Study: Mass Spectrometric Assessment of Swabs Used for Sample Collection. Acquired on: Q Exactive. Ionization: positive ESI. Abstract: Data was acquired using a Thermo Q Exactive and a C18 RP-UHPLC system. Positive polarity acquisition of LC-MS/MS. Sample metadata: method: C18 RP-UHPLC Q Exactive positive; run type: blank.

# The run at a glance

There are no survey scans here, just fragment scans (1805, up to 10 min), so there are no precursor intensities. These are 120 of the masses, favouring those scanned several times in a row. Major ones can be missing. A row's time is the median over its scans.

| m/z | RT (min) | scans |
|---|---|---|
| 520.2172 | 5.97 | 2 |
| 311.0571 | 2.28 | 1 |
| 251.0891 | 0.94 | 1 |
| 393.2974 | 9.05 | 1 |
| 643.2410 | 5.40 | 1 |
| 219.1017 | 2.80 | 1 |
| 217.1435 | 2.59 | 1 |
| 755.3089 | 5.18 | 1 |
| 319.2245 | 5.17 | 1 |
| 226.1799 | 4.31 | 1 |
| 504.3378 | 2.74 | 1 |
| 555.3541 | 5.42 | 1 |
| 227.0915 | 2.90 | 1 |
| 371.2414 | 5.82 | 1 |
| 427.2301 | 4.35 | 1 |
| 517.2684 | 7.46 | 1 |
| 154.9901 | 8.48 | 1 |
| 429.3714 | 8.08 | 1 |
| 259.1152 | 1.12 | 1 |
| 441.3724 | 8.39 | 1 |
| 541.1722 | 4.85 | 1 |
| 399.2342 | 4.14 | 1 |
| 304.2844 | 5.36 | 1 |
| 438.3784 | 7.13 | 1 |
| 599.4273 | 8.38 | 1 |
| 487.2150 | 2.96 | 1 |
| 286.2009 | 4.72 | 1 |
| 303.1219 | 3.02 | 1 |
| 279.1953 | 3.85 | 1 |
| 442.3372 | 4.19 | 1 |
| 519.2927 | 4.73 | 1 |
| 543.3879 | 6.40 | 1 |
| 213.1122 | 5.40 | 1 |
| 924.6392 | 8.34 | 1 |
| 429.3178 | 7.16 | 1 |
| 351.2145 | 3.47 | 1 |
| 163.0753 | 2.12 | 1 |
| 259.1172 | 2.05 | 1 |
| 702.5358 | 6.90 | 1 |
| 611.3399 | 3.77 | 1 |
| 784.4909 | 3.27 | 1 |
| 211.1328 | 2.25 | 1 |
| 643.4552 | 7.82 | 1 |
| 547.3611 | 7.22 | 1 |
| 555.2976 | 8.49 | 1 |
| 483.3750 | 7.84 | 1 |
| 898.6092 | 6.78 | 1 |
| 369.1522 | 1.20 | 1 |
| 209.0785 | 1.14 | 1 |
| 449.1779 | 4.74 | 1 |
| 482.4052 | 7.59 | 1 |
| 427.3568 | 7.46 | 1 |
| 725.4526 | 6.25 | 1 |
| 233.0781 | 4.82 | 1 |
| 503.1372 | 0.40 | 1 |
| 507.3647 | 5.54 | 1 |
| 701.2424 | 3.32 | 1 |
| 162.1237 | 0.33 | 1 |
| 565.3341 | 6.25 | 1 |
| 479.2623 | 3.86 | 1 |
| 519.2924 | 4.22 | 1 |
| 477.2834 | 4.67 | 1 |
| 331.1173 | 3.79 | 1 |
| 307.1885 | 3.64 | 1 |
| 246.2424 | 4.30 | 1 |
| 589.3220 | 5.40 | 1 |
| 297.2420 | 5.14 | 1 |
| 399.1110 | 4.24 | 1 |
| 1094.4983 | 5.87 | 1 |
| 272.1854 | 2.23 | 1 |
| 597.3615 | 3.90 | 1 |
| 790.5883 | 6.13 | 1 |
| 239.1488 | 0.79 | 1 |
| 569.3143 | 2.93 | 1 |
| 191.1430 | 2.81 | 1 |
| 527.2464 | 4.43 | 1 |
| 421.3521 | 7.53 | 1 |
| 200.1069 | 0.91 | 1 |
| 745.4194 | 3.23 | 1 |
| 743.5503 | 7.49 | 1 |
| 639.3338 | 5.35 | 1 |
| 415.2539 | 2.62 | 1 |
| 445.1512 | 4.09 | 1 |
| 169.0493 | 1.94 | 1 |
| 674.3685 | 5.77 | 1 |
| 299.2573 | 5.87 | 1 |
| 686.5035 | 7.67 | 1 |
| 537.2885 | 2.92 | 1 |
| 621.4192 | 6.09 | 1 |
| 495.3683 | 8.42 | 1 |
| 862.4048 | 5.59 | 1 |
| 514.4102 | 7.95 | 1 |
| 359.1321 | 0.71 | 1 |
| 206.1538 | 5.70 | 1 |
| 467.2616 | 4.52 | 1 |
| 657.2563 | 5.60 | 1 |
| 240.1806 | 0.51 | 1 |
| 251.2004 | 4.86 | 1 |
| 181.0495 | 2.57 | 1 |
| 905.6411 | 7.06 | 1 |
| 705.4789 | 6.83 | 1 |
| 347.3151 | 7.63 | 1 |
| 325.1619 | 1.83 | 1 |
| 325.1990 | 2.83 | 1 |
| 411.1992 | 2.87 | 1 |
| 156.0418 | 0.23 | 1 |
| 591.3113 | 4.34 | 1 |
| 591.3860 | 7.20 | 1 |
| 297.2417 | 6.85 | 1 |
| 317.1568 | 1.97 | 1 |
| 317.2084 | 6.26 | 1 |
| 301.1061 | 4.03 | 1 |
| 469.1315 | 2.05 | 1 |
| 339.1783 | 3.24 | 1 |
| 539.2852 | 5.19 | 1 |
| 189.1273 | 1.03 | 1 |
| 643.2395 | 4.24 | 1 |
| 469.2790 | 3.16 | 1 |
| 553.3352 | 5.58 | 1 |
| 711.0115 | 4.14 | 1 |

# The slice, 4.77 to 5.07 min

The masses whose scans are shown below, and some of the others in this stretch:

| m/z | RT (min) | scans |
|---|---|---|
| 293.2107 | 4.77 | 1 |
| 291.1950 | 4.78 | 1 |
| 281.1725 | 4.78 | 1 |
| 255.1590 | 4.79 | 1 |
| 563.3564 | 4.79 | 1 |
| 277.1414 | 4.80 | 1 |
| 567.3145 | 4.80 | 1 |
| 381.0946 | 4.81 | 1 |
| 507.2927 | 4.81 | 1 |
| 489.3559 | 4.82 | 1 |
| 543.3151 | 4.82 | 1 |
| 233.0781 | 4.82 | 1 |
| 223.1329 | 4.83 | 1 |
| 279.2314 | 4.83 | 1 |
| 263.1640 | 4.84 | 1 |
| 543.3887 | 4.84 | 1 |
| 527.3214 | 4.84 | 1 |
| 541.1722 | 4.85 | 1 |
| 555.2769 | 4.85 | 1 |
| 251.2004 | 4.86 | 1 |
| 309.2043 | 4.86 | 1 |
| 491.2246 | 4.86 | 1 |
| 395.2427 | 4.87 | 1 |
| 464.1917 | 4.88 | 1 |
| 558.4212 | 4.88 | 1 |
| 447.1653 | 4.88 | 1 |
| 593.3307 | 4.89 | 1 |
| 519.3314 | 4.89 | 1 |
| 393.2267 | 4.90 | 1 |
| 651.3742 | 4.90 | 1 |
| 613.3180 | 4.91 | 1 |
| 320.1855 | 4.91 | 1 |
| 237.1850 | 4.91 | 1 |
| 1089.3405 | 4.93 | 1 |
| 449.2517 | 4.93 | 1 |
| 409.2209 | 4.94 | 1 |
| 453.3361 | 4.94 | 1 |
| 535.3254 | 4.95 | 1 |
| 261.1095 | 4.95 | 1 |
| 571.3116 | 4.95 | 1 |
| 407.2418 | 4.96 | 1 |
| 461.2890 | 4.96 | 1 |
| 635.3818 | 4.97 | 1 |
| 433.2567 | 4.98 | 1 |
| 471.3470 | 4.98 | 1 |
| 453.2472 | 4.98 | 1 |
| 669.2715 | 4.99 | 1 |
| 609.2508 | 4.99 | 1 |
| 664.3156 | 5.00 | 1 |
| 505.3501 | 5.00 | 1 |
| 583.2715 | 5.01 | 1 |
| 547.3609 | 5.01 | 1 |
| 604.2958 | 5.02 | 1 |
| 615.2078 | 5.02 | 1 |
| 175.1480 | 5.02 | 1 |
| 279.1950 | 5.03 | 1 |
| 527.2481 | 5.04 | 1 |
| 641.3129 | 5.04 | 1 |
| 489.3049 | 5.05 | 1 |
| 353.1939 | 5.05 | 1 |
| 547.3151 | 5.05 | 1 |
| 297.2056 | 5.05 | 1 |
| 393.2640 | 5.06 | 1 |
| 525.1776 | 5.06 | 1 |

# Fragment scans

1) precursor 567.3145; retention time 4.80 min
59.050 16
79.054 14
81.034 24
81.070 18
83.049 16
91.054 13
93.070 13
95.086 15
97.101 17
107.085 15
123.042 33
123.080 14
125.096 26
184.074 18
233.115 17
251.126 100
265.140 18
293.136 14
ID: Ion formula probably C28H48NaO10+. This spectrum alone may not be enough to confirm it.
Annotated peaks: 59.050 = C3H7O+; 79.054 = C6H7+; 81.034 = C5H5O+; 81.070 = C6H9+; 83.049 = C5H7O+; 91.054 = C7H7+; 93.070 = C7H9+; 95.086 = C7H11+; 97.101 = C7H13+; 107.085 = C8H11+; 123.042 = C5H8NaO2+; 233.115 = C12H18NaO3+; 251.126 = C12H20NaO4+; 265.140 = C13H22NaO4+; 293.136 = C14H22NaO5+

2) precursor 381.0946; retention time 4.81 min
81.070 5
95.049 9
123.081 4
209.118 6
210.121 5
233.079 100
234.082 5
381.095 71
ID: Low-mass fragments fit 95.049 C6H7O+. Tentative formulas, best first: C19H18NaO7+ 0.20.

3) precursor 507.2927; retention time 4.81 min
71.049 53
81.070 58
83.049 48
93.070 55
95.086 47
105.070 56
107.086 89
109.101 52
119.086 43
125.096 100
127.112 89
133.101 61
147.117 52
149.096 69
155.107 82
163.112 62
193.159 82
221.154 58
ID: Low-mass fragments fit 163.112 C11H15O+, 155.107 C9H15O2+, 149.096 C10H13O+, 147.117 C11H15+, 133.101 C10H13+, 127.112 C8H15O+, 119.086 C9H11+, 109.101 C8H13+, 107.086 C8H11+, 105.070 C8H9+, 95.086 C7H11+, 93.070 C7H9+, 83.049 C5H7O+, 81.070 C6H9+, 71.049 C4H7O+. Tentative formulas, best first: C28H43O8+ 0.26.

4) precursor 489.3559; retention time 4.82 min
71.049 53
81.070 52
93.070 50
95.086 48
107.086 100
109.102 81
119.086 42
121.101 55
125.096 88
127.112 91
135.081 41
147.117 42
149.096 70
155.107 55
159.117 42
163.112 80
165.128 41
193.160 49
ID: Composition C30H49O5+; not identified further. Likely class: Prenol lipids.
Annotated peaks: 71.049 = C4H7O+; 81.070 = C6H9+; 93.070 = C7H9+; 95.086 = C7H11+; 107.086 = C8H11+; 109.102 = C8H13+; 119.086 = C9H11+; 121.101 = C9H13+; 127.112 = C8H15O+; 135.081 = C9H11O+; 147.117 = C11H15+; 149.096 = C10H13O+; 155.107 = C9H15O2+; 159.117 = C12H15+; 163.112 = C11H15O+; 165.128 = C11H17O+; 193.160 = C13H21O+

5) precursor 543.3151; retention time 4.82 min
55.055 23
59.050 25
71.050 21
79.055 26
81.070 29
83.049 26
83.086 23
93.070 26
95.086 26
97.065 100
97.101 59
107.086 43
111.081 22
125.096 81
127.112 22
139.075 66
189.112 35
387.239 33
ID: Tentative formulas, best first: C28H47O10+ 0.78. Assuming C28H47O10+: assigned product ions: 387.239 C20H35O7+, 189.112 C9H17O4+, 139.075 C8H11O2+, 127.112 C8H15O+, 111.081 C7H11O+, 107.086 C8H11+, 97.101 C7H13+, 97.065 C6H9O+, 95.086 C7H11+, 93.070 C7H9+, 83.086 C6H11+, 83.049 C5H7O+, 81.070 C6H9+, 79.055 C6H7+, 71.050 C4H7O+, 59.050 C3H7O+, 55.055 C4H7+.

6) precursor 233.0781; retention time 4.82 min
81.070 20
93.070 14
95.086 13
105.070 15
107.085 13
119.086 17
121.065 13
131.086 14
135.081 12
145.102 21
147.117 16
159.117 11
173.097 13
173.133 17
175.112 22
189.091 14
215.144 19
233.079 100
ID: Ion formula probably C11H14NaO4+.
Annotated peaks: 81.070 = C6H9+; 93.070 = C7H9+; 95.086 = C7H11+; 105.070 = C8H9+; 107.085 = C8H11+; 119.086 = C9H11+; 121.065 = C8H9O+; 131.086 = C10H11+; 135.081 = C9H11O+ loss of C2H3NaO3; 233.079 = C11H14NaO4+ (precursor)

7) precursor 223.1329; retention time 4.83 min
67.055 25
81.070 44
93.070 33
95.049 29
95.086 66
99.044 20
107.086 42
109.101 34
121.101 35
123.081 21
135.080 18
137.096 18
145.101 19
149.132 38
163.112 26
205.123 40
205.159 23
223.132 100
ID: Composition C13H19O3+; not identified further.
Annotated peaks: 67.055 = C5H7+; 81.070 = C6H9+; 93.070 = C7H9+; 95.049 = C6H7O+; 95.086 = C7H11+; 99.044 = C5H7O2+; 107.086 = C8H11+; 109.101 = C8H13+; 121.101 = C9H13+; 135.080 = C9H11O+ loss of C4H8O2; 137.096 = C9H13O+ loss of C4H6O2; 145.101 = C11H13+ loss of C2H6O3; 149.132 = C11H17+ loss of C2H2O3; 163.112 = C11H15O+ loss of C2H4O2; 205.123 = C13H17O2+ loss of H2O; 223.132 = C13H19O3+ (precursor)

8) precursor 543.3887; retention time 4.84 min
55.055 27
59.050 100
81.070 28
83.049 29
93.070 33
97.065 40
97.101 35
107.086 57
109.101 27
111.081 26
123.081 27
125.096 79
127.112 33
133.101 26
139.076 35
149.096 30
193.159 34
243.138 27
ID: Ion formula probably C30H55O8+.
Annotated peaks: 55.055 = C4H7+; 59.050 = C3H7O+; 81.070 = C6H9+; 83.049 = C5H7O+; 93.070 = C7H9+; 97.065 = C6H9O+; 97.101 = C7H13+; 107.086 = C8H11+; 109.101 = C8H13+; 111.081 = C7H11O+; 127.112 = C8H15O+; 133.101 = C10H13+; 139.076 = C8H11O2+; 149.096 = C10H13O+; 193.159 = C13H21O+; 243.138 = C16H19O2+
Structure candidates for C30H54O8 [M+H]+, most likely first: CC(C)(O)C1CCC(C)(C2CCC(C)(C(O)CCC(O)C3(C)CCC(C4(C)CCC(C(C)(C)O)O4)O3)O2)O1, p=0.07; CC(C)(O)C1CCC(C)(C(O)CCC(C)(O)C2CCC3OC(C4(C)CCC(C(C)(C)O)O4)CCC3(C)O2)O1 (in silico), p=0.07; not listed, p=0.86

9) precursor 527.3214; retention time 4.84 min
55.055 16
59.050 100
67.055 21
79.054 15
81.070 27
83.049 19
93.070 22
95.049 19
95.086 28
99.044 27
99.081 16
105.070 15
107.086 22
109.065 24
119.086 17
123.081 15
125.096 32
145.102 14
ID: Ion C28H47O9+, likely [M+H]+ of C28H46O9; structure open.
Annotated peaks: 55.055 = C4H7+; 59.050 = C3H7O+; 67.055 = C5H7+; 79.054 = C6H7+; 81.070 = C6H9+; 83.049 = C5H7O+; 93.070 = C7H9+; 95.049 = C6H7O+; 95.086 = C7H11+; 99.044 = C5H7O2+; 99.081 = C6H11O+; 105.070 = C8H9+; 107.086 = C8H11+; 109.065 = C7H9O+; 119.086 = C9H11+; 145.102 = C11H13+

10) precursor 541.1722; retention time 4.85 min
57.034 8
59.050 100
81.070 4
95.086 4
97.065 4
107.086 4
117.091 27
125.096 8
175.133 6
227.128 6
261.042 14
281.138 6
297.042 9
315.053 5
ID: Low-mass fragments fit 117.091 C6H13O2+, 59.050 C3H7O+, 57.034 C3H5O+. Tentative formulas, best first: C25H33O11S+ 0.21.

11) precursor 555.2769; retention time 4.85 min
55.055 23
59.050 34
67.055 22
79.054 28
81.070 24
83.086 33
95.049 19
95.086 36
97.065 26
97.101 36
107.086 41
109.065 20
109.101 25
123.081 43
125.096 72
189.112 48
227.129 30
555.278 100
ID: Low-mass fragments fit 109.101 C8H13+, 109.065 C7H9O+, 107.086 C8H11+, 97.101 C7H13+, 97.065 C6H9O+, 95.086 C7H11+, 95.049 C6H7O+, 83.086 C6H11+, 81.070 C6H9+, 79.054 C6H7+, 67.055 C5H7+, 59.050 C3H7O+, 55.055 C4H7+. Tentative formulas, best first: C28H43O11+ 0.16; C26H44NaO11+ 0.10.

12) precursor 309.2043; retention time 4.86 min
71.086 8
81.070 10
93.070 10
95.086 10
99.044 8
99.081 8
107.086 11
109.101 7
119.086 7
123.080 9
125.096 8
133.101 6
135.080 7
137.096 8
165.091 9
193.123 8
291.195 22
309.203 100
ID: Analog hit: FA 18:3;O2 | [M+H-H2O]+ | delta +15.9949 | +O. (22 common, 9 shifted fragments) That gives C18H29O4+. The scaffold is a hypothesis.
Annotated peaks: 81.070 = C6H9+; 93.070 = C7H9+; 95.086 = C7H11+; 99.044 = C5H7O2+; 99.081 = C6H11O+; 107.086 = C8H11+; 109.101 = C8H13+; 119.086 = C9H11+; 133.101 = C10H13+; 135.080 = C9H11O+; 137.096 = C9H13O+; 165.091 = C10H13O2+; 193.123 = C12H17O2+; 291.195 = C18H27O3+ loss of H2O; 309.203 = C18H29O4+ (precursor)

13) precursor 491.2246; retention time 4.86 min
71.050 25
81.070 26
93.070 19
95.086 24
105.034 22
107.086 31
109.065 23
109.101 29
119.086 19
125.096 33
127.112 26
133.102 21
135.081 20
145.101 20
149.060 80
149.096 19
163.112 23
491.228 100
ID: Ion formula probably C24H36NaO9+. Another ion of the same compound would help confirm this.
Annotated peaks: 71.050 = C4H7O+; 81.070 = C6H9+; 93.070 = C7H9+; 95.086 = C7H11+; 105.034 = C7H5O+; 107.086 = C8H11+; 109.065 = C7H9O+; 109.101 = C8H13+; 119.086 = C9H11+; 127.112 = C8H15O+; 133.102 = C10H13+; 135.081 = C9H11O+; 145.101 = C11H13+; 149.060 = C9H9O2+; 149.096 = C10H13O+; 163.112 = C11H15O+; 491.228 = C24H36NaO9+ (precursor)

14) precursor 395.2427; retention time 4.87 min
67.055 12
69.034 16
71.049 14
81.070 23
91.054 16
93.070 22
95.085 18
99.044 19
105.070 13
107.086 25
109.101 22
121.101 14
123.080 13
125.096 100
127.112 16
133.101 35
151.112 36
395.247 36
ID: Ion formula probably C22H35O6+. This spectrum alone may not be enough to confirm it.
Annotated peaks: 67.055 = C5H7+; 69.034 = C4H5O+; 71.049 = C4H7O+; 81.070 = C6H9+; 91.054 = C7H7+; 93.070 = C7H9+; 95.085 = C7H11+; 99.044 = C5H7O2+; 105.070 = C8H9+; 107.086 = C8H11+; 109.101 = C8H13+; 121.101 = C9H13+; 127.112 = C8H15O+; 133.101 = C10H13+; 151.112 = C10H15O+; 395.247 = C22H35O6+ (precursor)

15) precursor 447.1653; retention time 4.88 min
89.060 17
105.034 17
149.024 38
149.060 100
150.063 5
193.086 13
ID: Ion formula probably C23H27O9+.
Annotated peaks: 89.060 = C4H9O2+; 105.034 = C7H5O+; 149.024 = C8H5O3+; 149.060 = C9H9O2+; 193.086 = C11H13O3+

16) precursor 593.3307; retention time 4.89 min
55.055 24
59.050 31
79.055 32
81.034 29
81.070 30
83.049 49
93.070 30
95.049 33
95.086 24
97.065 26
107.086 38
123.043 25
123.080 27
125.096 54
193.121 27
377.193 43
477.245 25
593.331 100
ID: Ion formula probably C33H45N4O6+. A better scan would help confirm this.
Annotated peaks: 55.055 = C4H7+; 59.050 = C3H7O+; 79.055 = C6H7+; 81.034 = C5H5O+; 81.070 = C6H9+; 83.049 = C5H7O+; 93.070 = C7H9+; 95.049 = C6H7O+; 95.086 = C7H11+; 97.065 = C6H9O+; 107.086 = C8H11+; 123.043 = C5H5N3O+•; 193.121 = C10H15N3O+•; 377.193 = C19H27N3O5+•; 593.331 = C33H45N4O6+ (precursor)
Structure candidates for C33H44N4O6 [M+H]+, most likely first: Urobilinogen, CCC1=C(C)C(Cc2[nH]c(Cc3[nH]c(CC4NC(=O)C(C)=C4CC)c(C)c3CCC(=O)O)c(CCC(=O)O)c2C)NC1=O, p=0.27; CCC1=C(C)C(Cc2[nH]c(Cc3[nH]c(CC4NC(=O)C(CC)=C4C)c(C)c3CCC(=O)O)c(CCC(=O)O)c2C)NC1=O, p=0.04; not listed, p=0.69

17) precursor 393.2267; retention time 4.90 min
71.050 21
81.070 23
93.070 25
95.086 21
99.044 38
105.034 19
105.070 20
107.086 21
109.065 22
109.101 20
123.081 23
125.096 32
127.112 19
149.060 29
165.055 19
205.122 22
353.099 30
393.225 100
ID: Ion formula probably C22H33O6+. Possibly formed in the source.
Annotated peaks: 71.050 = C4H7O+; 81.070 = C6H9+; 93.070 = C7H9+; 95.086 = C7H11+; 99.044 = C5H7O2+; 105.034 = C7H5O+; 105.070 = C8H9+; 107.086 = C8H11+; 109.065 = C7H9O+; 109.101 = C8H13+; 127.112 = C8H15O+; 149.060 = C9H9O2+; 165.055 = C9H9O3+; 205.122 = C13H17O2+; 393.225 = C22H33O6+ (precursor)

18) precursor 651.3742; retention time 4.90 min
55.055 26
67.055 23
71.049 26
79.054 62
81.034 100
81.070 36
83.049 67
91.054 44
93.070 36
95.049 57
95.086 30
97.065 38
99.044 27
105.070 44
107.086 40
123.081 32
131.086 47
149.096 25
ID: Tentative formulas, best first: C35H55O11+ 0.59. Assuming C35H55O11+: fragment formulas: 149.096 C10H13O+, 131.086 C10H11+, 107.086 C8H11+, 105.070 C8H9+, 99.044 C5H7O2+, 97.065 C6H9O+, 95.086 C7H11+, 95.049 C6H7O+, 93.070 C7H9+, 91.054 C7H7+, 83.049 C5H7O+, 81.070 C6H9+, 81.034 C5H5O+, 79.054 C6H7+, 71.049 C4H7O+, 67.055 C5H7+, 55.055 C4H7+.

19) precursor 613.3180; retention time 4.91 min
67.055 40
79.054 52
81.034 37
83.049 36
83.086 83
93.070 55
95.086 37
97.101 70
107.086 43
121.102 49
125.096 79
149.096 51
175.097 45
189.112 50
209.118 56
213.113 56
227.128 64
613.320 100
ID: Low-mass fragments fit 149.096 C10H13O+, 121.102 C9H13+, 107.086 C8H11+, 97.101 C7H13+, 95.086 C7H11+, 93.070 C7H9+, 83.086 C6H11+, 83.049 C5H7O+, 81.034 C5H5O+, 79.054 C6H7+, 67.055 C5H7+. Tentative formulas, best first: C26H49N2O14+ 0.12; C31H49O12+ 0.10.

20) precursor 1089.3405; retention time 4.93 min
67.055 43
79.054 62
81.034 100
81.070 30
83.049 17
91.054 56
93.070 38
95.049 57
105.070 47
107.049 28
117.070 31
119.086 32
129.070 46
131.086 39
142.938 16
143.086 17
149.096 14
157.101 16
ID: Low-mass fragments fit 157.101 C12H13+, 143.086 C11H11+, 131.086 C10H11+, 129.070 C10H9+, 119.086 C9H11+, 117.070 C9H9+, 107.049 C7H7O+, 105.070 C8H9+, 95.049 C6H7O+, 93.070 C7H9+, 91.054 C7H7+, 83.049 C5H7O+, 81.070 C6H9+, 81.034 C5H5O+, 79.054 C6H7+, 67.055 C5H7+. Commonly read as 91.054 (benzyl or tropylium), though other structures fit.

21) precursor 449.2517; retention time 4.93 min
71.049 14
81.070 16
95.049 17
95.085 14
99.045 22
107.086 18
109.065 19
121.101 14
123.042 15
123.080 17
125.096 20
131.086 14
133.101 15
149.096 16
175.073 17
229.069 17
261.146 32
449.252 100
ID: Ion formula probably C23H38NaO7+. A better scan would help confirm this.
Annotated peaks: 71.049 = C4H7O+; 81.070 = C6H9+; 95.049 = C6H7O+; 95.085 = C7H11+; 99.045 = C5H7O2+; 107.086 = C8H11+; 109.065 = C7H9O+; 121.101 = C9H13+; 123.042 = C5H8NaO2+; 131.086 = C10H11+; 133.101 = C10H13+; 149.096 = C10H13O+; 175.073 = C9H12NaO2+; 229.069 = C8H14NaO6+; 261.146 = C14H22NaO3+; 449.252 = C23H38NaO7+ (precursor)

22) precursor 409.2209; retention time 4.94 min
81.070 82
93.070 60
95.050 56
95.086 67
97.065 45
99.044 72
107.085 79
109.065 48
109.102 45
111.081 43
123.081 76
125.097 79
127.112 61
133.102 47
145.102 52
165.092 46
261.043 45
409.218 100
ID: Ion formula probably C20H34NaO7+. Another ion of the same compound would help confirm this.
Annotated peaks: 81.070 = C6H9+; 93.070 = C7H9+; 95.050 = C6H7O+; 95.086 = C7H11+; 97.065 = C6H9O+; 99.044 = C5H7O2+; 107.085 = C8H11+; 109.065 = C7H9O+; 109.102 = C8H13+; 111.081 = C7H11O+; 127.112 = C8H15O+; 133.102 = C10H13+; 145.102 = C11H13+; 165.092 = C10H13O2+; 409.218 = C20H34NaO7+ (precursor)

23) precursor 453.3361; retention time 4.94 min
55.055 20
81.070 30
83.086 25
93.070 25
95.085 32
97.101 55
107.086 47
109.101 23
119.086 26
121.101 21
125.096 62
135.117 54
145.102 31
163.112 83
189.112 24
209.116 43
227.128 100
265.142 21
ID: Ion formula probably C30H45O3+.
Annotated peaks: 55.055 = C4H7+; 81.070 = C6H9+; 83.086 = C6H11+; 93.070 = C7H9+; 95.085 = C7H11+; 97.101 = C7H13+; 107.086 = C8H11+; 109.101 = C8H13+; 119.086 = C9H11+; 121.101 = C9H13+; 135.117 = C10H15+; 145.102 = C11H13+; 163.112 = C11H15O+; 209.116 = C12H17O3+

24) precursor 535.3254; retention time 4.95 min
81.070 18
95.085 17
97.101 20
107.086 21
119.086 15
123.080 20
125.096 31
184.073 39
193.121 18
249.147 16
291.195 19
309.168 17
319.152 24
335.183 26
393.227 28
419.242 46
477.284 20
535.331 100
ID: Low-mass fragments fit 119.086 C9H11+, 107.086 C8H11+, 97.101 C7H13+, 95.085 C7H11+, 81.070 C6H9+. Tentative formulas, best first: C28H48NaO8+ 0.08.

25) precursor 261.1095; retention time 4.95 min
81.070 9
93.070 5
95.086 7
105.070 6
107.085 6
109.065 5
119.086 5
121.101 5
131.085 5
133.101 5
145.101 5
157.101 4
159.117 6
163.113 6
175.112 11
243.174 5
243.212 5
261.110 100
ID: Ion C13H18NaO4+, likely [M+Na]+ of C13H18O4; structure open.
Annotated peaks: 81.070 = C6H9+; 93.070 = C7H9+; 95.086 = C7H11+; 105.070 = C8H9+; 107.085 = C8H11+; 109.065 = C7H9O+; 119.086 = C9H11+; 121.101 = C9H13+; 131.085 = C10H11+; 133.101 = C10H13+; 145.101 = C11H13+; 157.101 = C12H13+; 159.117 = C12H15+; 175.112 = C12H15O+ loss of CH3NaO3; 261.110 = C13H18NaO4+ (precursor)

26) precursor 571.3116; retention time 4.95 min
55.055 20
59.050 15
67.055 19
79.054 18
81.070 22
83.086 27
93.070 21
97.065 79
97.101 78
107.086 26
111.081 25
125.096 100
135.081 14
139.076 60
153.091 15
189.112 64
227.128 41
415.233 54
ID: Ion C29H47O11+, likely [M+H]+ of C29H46O11; structure open.
Annotated peaks: 55.055 = C4H7+; 59.050 = C3H7O+; 67.055 = C5H7+; 79.054 = C6H7+; 81.070 = C6H9+; 83.086 = C6H11+; 93.070 = C7H9+; 97.065 = C6H9O+; 97.101 = C7H13+; 107.086 = C8H11+; 111.081 = C7H11O+; 135.081 = C9H11O+; 139.076 = C8H11O2+; 153.091 = C9H13O2+; 189.112 = C9H17O4+; 227.128 = C12H19O4+; 415.233 = C21H35O8+

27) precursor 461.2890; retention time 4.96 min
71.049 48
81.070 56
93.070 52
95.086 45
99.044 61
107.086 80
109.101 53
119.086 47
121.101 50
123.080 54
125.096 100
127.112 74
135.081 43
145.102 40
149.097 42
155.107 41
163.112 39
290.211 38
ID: Composition C27H41O6+; not identified further.
Annotated peaks: 71.049 = C4H7O+; 81.070 = C6H9+; 93.070 = C7H9+; 95.086 = C7H11+; 99.044 = C5H7O2+; 107.086 = C8H11+; 109.101 = C8H13+; 119.086 = C9H11+; 121.101 = C9H13+; 127.112 = C8H15O+; 135.081 = C9H11O+; 145.102 = C11H13+; 149.097 = C10H13O+; 155.107 = C9H15O2+; 163.112 = C11H15O+

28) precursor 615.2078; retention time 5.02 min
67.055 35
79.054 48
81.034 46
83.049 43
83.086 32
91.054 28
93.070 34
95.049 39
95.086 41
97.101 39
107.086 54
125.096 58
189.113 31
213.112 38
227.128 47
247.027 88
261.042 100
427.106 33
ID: Low-mass fragments fit 107.086 C8H11+, 97.101 C7H13+, 95.086 C7H11+, 95.049 C6H7O+, 93.070 C7H9+, 91.054 C7H7+, 83.086 C6H11+, 83.049 C5H7O+, 81.034 C5H5O+, 79.054 C6H7+, 67.055 C5H7+. Commonly read as 91.054 (benzyl or tropylium), though other structures fit.

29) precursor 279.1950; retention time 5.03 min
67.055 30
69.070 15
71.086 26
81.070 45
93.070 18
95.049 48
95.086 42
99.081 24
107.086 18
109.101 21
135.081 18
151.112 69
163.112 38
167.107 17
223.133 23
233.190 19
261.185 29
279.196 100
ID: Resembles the [M+H-H2O]+ spectrum of FA 18:3;O2 (m/z 293.2111); the precursor differs by -CH2. (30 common, 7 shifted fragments) That gives C17H27O3+. The formula is firmer than the structure.
Annotated peaks: 67.055 = C5H7+; 69.070 = C5H9+; 71.086 = C5H11+; 81.070 = C6H9+; 93.070 = C7H9+; 95.049 = C6H7O+; 95.086 = C7H11+; 99.081 = C6H11O+; 107.086 = C8H11+; 109.101 = C8H13+; 135.081 = C9H11O+; 151.112 = C10H15O+; 163.112 = C11H15O+; 223.133 = C13H19O3+ loss of C4H8; 261.185 = C17H25O2+ loss of H2O; 279.196 = C17H27O3+ (precursor)

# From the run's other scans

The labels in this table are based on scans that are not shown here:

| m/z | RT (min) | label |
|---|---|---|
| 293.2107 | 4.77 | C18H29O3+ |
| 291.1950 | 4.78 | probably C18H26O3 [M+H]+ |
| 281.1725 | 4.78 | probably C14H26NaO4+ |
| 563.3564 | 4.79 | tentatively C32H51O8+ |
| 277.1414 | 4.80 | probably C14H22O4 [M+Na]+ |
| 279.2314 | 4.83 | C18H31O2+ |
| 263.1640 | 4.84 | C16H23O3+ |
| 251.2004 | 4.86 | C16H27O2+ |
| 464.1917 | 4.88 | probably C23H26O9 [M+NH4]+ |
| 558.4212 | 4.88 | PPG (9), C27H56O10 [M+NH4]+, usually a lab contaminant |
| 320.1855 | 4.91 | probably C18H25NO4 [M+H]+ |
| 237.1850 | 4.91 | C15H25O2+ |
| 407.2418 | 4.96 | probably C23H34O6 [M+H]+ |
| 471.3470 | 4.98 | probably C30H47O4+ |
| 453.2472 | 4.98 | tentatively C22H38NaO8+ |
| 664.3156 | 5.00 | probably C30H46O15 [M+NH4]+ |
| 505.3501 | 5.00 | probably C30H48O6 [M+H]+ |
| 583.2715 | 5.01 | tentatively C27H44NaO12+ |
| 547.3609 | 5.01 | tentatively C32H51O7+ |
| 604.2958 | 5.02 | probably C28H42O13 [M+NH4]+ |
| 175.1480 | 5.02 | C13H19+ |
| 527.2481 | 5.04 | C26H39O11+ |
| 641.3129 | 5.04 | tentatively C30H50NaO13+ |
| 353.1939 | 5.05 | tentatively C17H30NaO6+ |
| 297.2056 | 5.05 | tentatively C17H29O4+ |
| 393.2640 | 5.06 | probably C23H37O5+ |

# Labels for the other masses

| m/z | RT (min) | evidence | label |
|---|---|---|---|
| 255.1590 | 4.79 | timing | probably [M+H]+ of the molecule that gives 277.1414 (C14H22O4) |
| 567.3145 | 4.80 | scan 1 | tentatively C28H48NaO10+ |
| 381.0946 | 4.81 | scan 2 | unassigned |
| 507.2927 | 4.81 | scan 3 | unassigned |
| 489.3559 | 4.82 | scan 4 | C30H49O5+ |
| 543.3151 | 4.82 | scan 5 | unassigned |
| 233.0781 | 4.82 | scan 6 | tentatively C11H14NaO4+ |
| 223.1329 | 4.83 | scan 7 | C13H19O3+ |
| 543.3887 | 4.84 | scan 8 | tentatively C30H55O8+ |
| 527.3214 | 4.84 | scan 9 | probably C28H46O9 [M+H]+ |
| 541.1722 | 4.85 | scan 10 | unassigned |
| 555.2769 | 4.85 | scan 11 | unassigned |
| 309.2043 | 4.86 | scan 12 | C18H29O4+ |
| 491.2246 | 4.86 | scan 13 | tentatively C24H36NaO9+ |
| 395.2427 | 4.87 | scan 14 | tentatively C22H35O6+ |
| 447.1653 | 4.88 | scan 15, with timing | probably [M+H]+ of the molecule that gives 464.1917 (C23H26O9) |
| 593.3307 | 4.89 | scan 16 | tentatively C33H45N4O6+ |
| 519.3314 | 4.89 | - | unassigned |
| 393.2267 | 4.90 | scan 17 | tentatively C22H33O6+ |
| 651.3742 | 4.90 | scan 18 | unassigned |
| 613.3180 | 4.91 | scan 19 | unassigned |
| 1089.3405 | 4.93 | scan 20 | unassigned |
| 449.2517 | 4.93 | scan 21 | tentatively C23H38NaO7+ |
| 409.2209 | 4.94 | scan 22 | tentatively C20H34NaO7+ |
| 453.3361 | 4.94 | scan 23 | tentatively C30H45O3+ |
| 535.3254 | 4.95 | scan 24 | unassigned |
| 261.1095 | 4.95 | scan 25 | probably C13H18O4 [M+Na]+ |
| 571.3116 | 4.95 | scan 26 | probably C29H46O11 [M+H]+ |
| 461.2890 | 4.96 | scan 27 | C27H41O6+ |
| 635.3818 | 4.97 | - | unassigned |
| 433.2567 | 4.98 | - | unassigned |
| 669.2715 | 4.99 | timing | probably [M+Na]+ of the molecule that gives 664.3156 (C30H46O15) |
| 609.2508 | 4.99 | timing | probably [M+Na]+ of the molecule that gives 604.2958 (C28H42O13) |
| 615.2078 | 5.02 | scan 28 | unassigned |
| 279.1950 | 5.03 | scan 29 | C17H27O3+ |
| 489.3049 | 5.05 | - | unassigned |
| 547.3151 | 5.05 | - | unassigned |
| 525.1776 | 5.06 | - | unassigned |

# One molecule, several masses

- At 4.80 min, 2 masses probably come from one molecule, C14H22O4: 277.1414 [M+Na]+ and 255.1590 [M+H]+.
- At 4.88 min, 2 masses probably come from one molecule, C23H26O9: 464.1917 [M+NH4]+ and 447.1653 [M+H]+.
- At 5.00 min, 2 masses probably come from one molecule, C30H46O15: 664.3156 [M+NH4]+ and 669.2715 [M+Na]+.
- At 5.02 min, 2 masses probably come from one molecule, C28H42O13: 604.2958 [M+NH4]+ and 609.2508 [M+Na]+.